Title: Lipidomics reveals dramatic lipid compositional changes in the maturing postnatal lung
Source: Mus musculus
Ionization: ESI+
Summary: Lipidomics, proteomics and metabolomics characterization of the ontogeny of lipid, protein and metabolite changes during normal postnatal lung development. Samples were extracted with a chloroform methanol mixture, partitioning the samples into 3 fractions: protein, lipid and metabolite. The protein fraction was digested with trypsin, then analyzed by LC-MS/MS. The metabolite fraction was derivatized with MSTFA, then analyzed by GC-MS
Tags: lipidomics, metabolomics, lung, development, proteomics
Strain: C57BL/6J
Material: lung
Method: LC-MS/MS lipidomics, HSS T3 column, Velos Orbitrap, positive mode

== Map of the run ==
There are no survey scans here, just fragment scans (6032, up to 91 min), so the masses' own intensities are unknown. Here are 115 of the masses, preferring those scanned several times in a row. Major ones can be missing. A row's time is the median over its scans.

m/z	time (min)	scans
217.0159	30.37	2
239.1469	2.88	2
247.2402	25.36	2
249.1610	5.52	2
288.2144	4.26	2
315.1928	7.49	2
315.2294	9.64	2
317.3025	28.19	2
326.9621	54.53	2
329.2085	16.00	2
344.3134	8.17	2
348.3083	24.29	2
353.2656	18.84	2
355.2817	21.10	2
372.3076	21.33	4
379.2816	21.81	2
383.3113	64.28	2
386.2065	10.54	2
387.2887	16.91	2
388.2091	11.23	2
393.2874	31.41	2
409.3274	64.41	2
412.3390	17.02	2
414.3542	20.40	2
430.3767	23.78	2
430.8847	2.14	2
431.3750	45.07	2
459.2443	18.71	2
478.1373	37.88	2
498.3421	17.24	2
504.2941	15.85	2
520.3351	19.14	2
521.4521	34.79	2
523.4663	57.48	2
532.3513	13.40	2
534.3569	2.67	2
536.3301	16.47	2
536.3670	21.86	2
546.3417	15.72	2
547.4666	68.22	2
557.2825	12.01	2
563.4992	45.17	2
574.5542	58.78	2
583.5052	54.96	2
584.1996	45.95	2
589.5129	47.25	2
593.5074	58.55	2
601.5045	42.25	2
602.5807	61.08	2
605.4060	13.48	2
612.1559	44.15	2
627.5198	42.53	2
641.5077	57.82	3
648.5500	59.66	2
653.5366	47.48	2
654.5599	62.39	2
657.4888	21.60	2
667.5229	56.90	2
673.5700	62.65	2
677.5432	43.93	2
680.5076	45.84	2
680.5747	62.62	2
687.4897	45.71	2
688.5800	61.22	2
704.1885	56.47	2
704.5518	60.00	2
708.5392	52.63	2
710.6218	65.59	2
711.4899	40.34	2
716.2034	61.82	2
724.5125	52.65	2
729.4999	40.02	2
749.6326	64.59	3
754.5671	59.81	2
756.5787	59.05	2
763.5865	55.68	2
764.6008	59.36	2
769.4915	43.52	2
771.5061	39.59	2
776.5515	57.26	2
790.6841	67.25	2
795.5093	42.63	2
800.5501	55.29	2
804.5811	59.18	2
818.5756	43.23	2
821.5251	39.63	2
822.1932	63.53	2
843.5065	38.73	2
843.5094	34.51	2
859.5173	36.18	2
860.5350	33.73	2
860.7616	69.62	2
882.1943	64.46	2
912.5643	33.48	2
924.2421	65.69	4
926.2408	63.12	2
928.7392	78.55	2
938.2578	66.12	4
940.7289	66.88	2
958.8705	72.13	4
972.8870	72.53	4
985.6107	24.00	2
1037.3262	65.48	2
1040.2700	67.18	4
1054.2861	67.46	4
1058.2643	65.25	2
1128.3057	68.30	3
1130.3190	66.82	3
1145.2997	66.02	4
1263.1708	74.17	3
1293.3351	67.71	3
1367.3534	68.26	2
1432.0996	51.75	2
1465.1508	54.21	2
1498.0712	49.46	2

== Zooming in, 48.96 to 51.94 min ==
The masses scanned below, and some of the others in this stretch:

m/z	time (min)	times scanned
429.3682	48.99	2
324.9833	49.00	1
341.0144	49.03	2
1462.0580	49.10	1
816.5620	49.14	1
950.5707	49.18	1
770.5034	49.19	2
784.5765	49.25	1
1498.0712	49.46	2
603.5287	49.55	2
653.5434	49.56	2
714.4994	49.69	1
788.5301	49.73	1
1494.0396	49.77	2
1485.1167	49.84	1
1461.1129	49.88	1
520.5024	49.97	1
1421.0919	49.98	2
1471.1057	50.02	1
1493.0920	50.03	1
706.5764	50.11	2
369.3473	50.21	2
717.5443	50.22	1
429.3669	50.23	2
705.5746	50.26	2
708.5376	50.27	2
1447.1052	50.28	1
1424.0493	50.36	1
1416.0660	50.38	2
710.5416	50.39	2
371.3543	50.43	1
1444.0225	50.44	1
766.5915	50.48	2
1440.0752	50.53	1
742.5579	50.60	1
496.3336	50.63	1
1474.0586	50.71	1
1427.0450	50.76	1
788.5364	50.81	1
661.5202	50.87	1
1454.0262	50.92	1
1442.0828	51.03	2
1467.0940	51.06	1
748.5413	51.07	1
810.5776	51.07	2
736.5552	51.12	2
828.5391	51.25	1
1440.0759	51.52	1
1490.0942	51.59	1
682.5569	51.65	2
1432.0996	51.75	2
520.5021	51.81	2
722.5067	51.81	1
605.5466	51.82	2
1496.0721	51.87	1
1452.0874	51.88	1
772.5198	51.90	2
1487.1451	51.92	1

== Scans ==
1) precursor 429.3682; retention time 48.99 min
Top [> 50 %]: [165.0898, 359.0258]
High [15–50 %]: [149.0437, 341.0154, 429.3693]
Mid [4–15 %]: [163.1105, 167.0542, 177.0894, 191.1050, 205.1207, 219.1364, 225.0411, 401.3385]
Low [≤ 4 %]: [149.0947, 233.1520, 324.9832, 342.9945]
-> Reads as siloxane background ion.

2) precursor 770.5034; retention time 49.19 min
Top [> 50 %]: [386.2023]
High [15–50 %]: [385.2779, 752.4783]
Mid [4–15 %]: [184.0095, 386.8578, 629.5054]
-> Best ion formula, uncertain: C45H73NO7P+. This scan alone may not settle the call.

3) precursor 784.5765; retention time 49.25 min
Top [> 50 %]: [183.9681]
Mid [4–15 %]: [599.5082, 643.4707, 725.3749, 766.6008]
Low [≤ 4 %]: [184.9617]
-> Best ion formula, uncertain: C44H83NO8P+. This scan alone may not settle the call. Some main peaks are unassigned, so the spectrum may be mixed.

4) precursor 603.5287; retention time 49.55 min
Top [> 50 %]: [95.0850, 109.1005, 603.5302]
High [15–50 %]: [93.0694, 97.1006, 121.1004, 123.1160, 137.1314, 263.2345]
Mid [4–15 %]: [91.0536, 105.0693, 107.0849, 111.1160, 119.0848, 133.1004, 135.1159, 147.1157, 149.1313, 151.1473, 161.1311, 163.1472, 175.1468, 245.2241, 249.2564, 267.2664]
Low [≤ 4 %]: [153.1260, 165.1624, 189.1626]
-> Assigned ions: 263.2345 C18H31O+, 123.1160 C9H15+, 121.1004 C9H13+, 109.1005 C8H13+, 97.1006 C7H13+, 95.0850 C7H11+. Ion C39H71O4+, likely [M+H-H2O]+ of C39H72O5; structure open. Class: Glycerolipids.

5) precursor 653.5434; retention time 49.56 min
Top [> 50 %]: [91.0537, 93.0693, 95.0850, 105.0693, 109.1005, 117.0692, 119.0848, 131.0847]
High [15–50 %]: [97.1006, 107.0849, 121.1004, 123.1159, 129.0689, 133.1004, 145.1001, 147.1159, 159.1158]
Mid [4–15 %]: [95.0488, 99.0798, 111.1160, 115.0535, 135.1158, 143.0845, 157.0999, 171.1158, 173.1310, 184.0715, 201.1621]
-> Peaks explained: 131.0847 C10H11+, 95.0850 C7H11+, 91.0537 C7H7+. Composition C43H73O4+; not identified further. Class: Glycerolipids.

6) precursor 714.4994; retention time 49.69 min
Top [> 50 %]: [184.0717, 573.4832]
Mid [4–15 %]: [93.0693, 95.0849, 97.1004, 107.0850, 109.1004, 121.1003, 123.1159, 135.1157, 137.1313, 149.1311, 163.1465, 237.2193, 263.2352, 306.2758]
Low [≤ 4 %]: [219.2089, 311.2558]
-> Assigned ions: 573.4832 C37H65O4+, 184.0717 C5H15NO4P+. Composition C39H73NO8P+; not identified further.

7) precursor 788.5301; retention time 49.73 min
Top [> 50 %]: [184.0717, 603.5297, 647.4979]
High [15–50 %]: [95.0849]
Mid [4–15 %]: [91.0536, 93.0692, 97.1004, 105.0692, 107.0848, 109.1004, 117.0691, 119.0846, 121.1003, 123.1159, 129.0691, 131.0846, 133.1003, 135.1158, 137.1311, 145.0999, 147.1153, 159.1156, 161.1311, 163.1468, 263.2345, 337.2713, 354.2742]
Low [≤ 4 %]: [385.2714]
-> Low-mass fragments fit 119.0846 C9H11+, 109.1004 C8H13+, 95.0849 C7H11+, 93.0692 C7H9+, 91.0536 C7H7+. No formula scored well. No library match.

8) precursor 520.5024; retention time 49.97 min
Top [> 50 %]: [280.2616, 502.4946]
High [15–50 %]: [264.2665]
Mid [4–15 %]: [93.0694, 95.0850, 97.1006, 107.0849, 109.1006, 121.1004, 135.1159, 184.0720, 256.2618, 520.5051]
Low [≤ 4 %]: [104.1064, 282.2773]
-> Neutral losses: H2O to 502.4946. Assigned product ions: 502.4946 C34H64NO+, 280.2616 C18H34NO+, 264.2665 C18H34N+, 121.1004 C9H13+. Tentatively the lipid Cer 34:1;O2 (C34H67NO3, [M+H-H2O]+).

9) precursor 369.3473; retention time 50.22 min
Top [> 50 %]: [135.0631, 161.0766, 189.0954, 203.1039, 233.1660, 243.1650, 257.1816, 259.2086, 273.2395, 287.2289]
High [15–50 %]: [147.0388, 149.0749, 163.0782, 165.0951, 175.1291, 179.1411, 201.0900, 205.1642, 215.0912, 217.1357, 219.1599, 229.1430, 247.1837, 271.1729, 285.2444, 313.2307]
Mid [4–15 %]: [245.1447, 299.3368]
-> Composition C27H45+; not identified further. This scan alone may not settle the call. Some main peaks are unassigned, so the spectrum may be mixed.

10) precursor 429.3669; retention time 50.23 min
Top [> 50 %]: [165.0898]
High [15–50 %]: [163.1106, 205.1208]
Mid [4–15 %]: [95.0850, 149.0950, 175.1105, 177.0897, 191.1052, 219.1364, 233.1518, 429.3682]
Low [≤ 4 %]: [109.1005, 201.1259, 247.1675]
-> Peaks explained: 219.1364 C14H19O2+, 205.1208 C13H17O2+, 191.1052 C12H15O2+, 177.0897 C11H13O2+, 165.0898 C10H13O2+, 163.1106 C11H15O+. Composition C29H49O2+; not identified further.
Structure candidates, most likely first: 12% Cc1c(C)c2c(c(C)c1O)C=CC(C)(CCCC(C)CCCC(C)CCCC(C)C)O2 as [M+H]+; 9% Tocopherylquinone, CC1=C(C)C(=O)C(CCC(C)(O)CCCC(C)CCCC(C)CCCC(C)C)=C(C)C1=O as [M+H-H2O]+; 4% Cc1c(C)c2c(c(C)c1O)CCC(C)(CCCC(C)CCCC(C)CCCC(C)(C)O)O2 as [M+H-H2O]+; 3% 13-hydroxy-alpha-tocopherol, Cc1c(C)c2c(c(C)c1O)CCC(C)(CCCC(C)CCCC(C)CCCC(C)CO)O2 as [M+H-H2O]+; 72% none of these

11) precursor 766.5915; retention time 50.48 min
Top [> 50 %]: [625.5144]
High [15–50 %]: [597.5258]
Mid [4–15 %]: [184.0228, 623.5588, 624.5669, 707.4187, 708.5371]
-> Assigned ions: 625.5144 C41H69O4+, 624.5669 C42H74NO2+, 184.0228 C7H6NO5+. Best ion formula, uncertain: C48H80NO6+.

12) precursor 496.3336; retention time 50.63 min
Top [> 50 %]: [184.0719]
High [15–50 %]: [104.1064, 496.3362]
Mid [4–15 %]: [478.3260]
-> Fragment formulas: 478.3260 C24H49NO6P+, 184.0719 C5H15NO4P+, 104.1064 C5H14NO+. [M+H]+ of LPC 16:0, C24H50NO7P (rule-based lipid annotation).

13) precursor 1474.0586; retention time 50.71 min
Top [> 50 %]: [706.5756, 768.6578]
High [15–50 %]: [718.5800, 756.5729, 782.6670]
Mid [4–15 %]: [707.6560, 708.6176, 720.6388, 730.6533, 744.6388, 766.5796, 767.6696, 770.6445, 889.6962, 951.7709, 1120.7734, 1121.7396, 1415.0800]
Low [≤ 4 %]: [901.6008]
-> Best ion formula, uncertain: C80H156NaO17P2+. Some main peaks are unassigned, so the spectrum may be mixed.

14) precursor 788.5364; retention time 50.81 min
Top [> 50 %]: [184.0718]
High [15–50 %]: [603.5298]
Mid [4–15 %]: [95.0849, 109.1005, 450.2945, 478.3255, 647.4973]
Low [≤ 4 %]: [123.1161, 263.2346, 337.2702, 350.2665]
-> Peaks explained: 647.4973 C36H72O7P+, 603.5298 C39H71O4+, 478.3255 C24H49NO6P+, 450.2945 C22H45NO6P+, 109.1005 C8H13+, 95.0849 C7H11+. Level 3: PS 36:2 | C42H78NO10P | [M+H]+.

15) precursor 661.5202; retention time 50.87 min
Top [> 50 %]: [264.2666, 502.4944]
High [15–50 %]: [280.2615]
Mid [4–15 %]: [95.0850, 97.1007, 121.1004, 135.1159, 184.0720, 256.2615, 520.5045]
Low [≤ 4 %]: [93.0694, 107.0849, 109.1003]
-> Neutral losses: C2H8NO4P to 520.5045. Peaks explained: 502.4944 C34H64NO+, 280.2615 C18H34NO+, 264.2666 C18H34N+. Probably PE-Cer 34:1;O2, C36H73N2O6P, as [M+H]+.

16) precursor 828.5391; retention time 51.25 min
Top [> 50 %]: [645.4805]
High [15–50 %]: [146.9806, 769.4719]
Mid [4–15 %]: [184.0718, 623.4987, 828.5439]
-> Fragments: 769.4719 C43H71NaO8P+, 146.9806 C2H5NaO4P+. Ion C46H80NNaO8P+, likely [M+Na]+ of C46H80NO8P; structure open. Class: Glycerophospholipids.

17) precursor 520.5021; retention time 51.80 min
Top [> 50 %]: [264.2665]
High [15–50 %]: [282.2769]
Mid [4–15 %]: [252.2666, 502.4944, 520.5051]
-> Fragments: 502.4944 C34H64NO+, 282.2769 C18H36NO+, 264.2665 C18H34N+, 252.2666 C17H34N+. [M+H-H2O]+ of Cer 18:1;O2/16:0, C34H67NO3 (rule-based lipid annotation).

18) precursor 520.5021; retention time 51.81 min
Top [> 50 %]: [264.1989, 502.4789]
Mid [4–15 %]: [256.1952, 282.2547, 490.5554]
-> Composition C34H66NO2+; not identified further. This scan alone may not settle the call. Some main peaks are unassigned, so the spectrum may be mixed.

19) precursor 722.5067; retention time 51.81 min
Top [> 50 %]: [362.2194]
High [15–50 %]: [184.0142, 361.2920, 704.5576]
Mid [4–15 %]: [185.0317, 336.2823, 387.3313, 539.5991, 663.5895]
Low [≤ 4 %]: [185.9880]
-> Best ion formula, uncertain: C41H73NO7P+.

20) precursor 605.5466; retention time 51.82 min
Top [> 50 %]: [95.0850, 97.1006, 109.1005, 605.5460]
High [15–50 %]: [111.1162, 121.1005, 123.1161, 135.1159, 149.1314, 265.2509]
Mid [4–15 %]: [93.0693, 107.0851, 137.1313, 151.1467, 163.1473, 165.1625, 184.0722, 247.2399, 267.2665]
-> Fragment formulas: 109.1005 C8H13+, 95.0850 C7H11+. Composition C39H73O4+; not identified further.

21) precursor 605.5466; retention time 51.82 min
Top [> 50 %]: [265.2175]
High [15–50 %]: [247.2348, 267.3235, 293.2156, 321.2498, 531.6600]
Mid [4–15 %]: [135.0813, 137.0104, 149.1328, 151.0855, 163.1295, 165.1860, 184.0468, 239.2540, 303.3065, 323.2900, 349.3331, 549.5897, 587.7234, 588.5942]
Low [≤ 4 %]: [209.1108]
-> Composition C39H73O4+; not identified further. This scan alone may not settle the call.

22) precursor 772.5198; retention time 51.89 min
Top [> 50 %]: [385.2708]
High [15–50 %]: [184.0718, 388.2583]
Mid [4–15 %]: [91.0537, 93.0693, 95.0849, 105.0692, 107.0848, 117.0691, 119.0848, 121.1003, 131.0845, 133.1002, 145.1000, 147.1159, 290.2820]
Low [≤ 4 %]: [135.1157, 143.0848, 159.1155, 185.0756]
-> Assigned ions: 388.2583 C20H39NO4P+, 385.2708 C25H37O3+, 184.0718 C5H15NO4P+. Composition C45H75NO7P+; not identified further.

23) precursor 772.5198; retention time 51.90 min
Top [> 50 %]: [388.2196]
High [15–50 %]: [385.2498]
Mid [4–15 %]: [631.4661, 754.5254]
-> Composition C45H75NO7P+; not identified further. This scan alone may not settle the call.

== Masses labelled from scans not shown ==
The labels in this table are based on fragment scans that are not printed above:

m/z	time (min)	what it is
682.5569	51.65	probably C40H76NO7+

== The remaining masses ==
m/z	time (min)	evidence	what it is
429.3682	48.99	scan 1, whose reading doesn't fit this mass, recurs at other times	unknown (perhaps background, or a peak's tail)
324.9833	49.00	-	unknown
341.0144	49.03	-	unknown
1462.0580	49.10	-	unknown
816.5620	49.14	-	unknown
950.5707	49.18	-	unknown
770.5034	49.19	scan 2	tentatively C45H73NO7P+
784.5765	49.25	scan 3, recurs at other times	tentatively C44H83NO8P+ (the spectrum may be mixed) (perhaps background, or a peak's tail)
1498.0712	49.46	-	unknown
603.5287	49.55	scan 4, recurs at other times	probably C39H72O5 [M+H-H2O]+ (perhaps background, or a peak's tail)
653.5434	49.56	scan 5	C43H73O4+
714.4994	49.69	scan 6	C39H73NO8P+
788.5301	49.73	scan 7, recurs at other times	unknown (perhaps background, or a peak's tail)
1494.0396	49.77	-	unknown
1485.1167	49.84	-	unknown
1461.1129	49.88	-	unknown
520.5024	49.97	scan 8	tentatively Cer 34:1;O2, C34H67NO3 [M+H-H2O]+
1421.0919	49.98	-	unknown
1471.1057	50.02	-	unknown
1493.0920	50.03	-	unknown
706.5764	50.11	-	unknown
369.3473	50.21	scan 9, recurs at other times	probably C27H45+ (the spectrum may be mixed) (perhaps background, or a peak's tail)
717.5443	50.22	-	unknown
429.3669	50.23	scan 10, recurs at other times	C29H49O2+ (perhaps background, or a peak's tail)
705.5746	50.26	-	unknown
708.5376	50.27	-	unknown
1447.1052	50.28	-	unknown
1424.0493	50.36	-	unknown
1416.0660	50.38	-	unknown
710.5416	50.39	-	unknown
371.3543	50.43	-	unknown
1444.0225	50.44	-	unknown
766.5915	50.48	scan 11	tentatively C48H80NO6+
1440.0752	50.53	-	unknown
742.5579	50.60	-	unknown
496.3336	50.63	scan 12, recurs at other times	LPC 16:0, C24H50NO7P [M+H]+ (perhaps background, or a peak's tail)
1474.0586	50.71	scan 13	tentatively C80H156NaO17P2+ (the spectrum may be mixed)
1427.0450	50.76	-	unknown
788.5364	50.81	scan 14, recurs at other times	PS 36:2, C42H78NO10P [M+H]+ (perhaps background, or a peak's tail)
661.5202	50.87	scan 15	likely PE-Cer 34:1;O2, C36H73N2O6P [M+H]+
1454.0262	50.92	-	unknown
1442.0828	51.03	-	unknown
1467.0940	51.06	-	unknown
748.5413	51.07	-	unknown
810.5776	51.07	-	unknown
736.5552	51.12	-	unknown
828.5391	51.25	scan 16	probably C46H80NO8P [M+Na]+
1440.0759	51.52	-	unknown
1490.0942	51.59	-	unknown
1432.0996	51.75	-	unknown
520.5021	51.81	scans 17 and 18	Cer 18:1;O2/16:0, C34H67NO3 [M+H-H2O]+
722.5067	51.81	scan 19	tentatively C41H73NO7P+
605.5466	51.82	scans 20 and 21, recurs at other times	C39H73O4+ (perhaps background, or a peak's tail)
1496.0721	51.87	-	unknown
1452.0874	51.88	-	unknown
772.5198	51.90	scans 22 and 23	C45H75NO7P+
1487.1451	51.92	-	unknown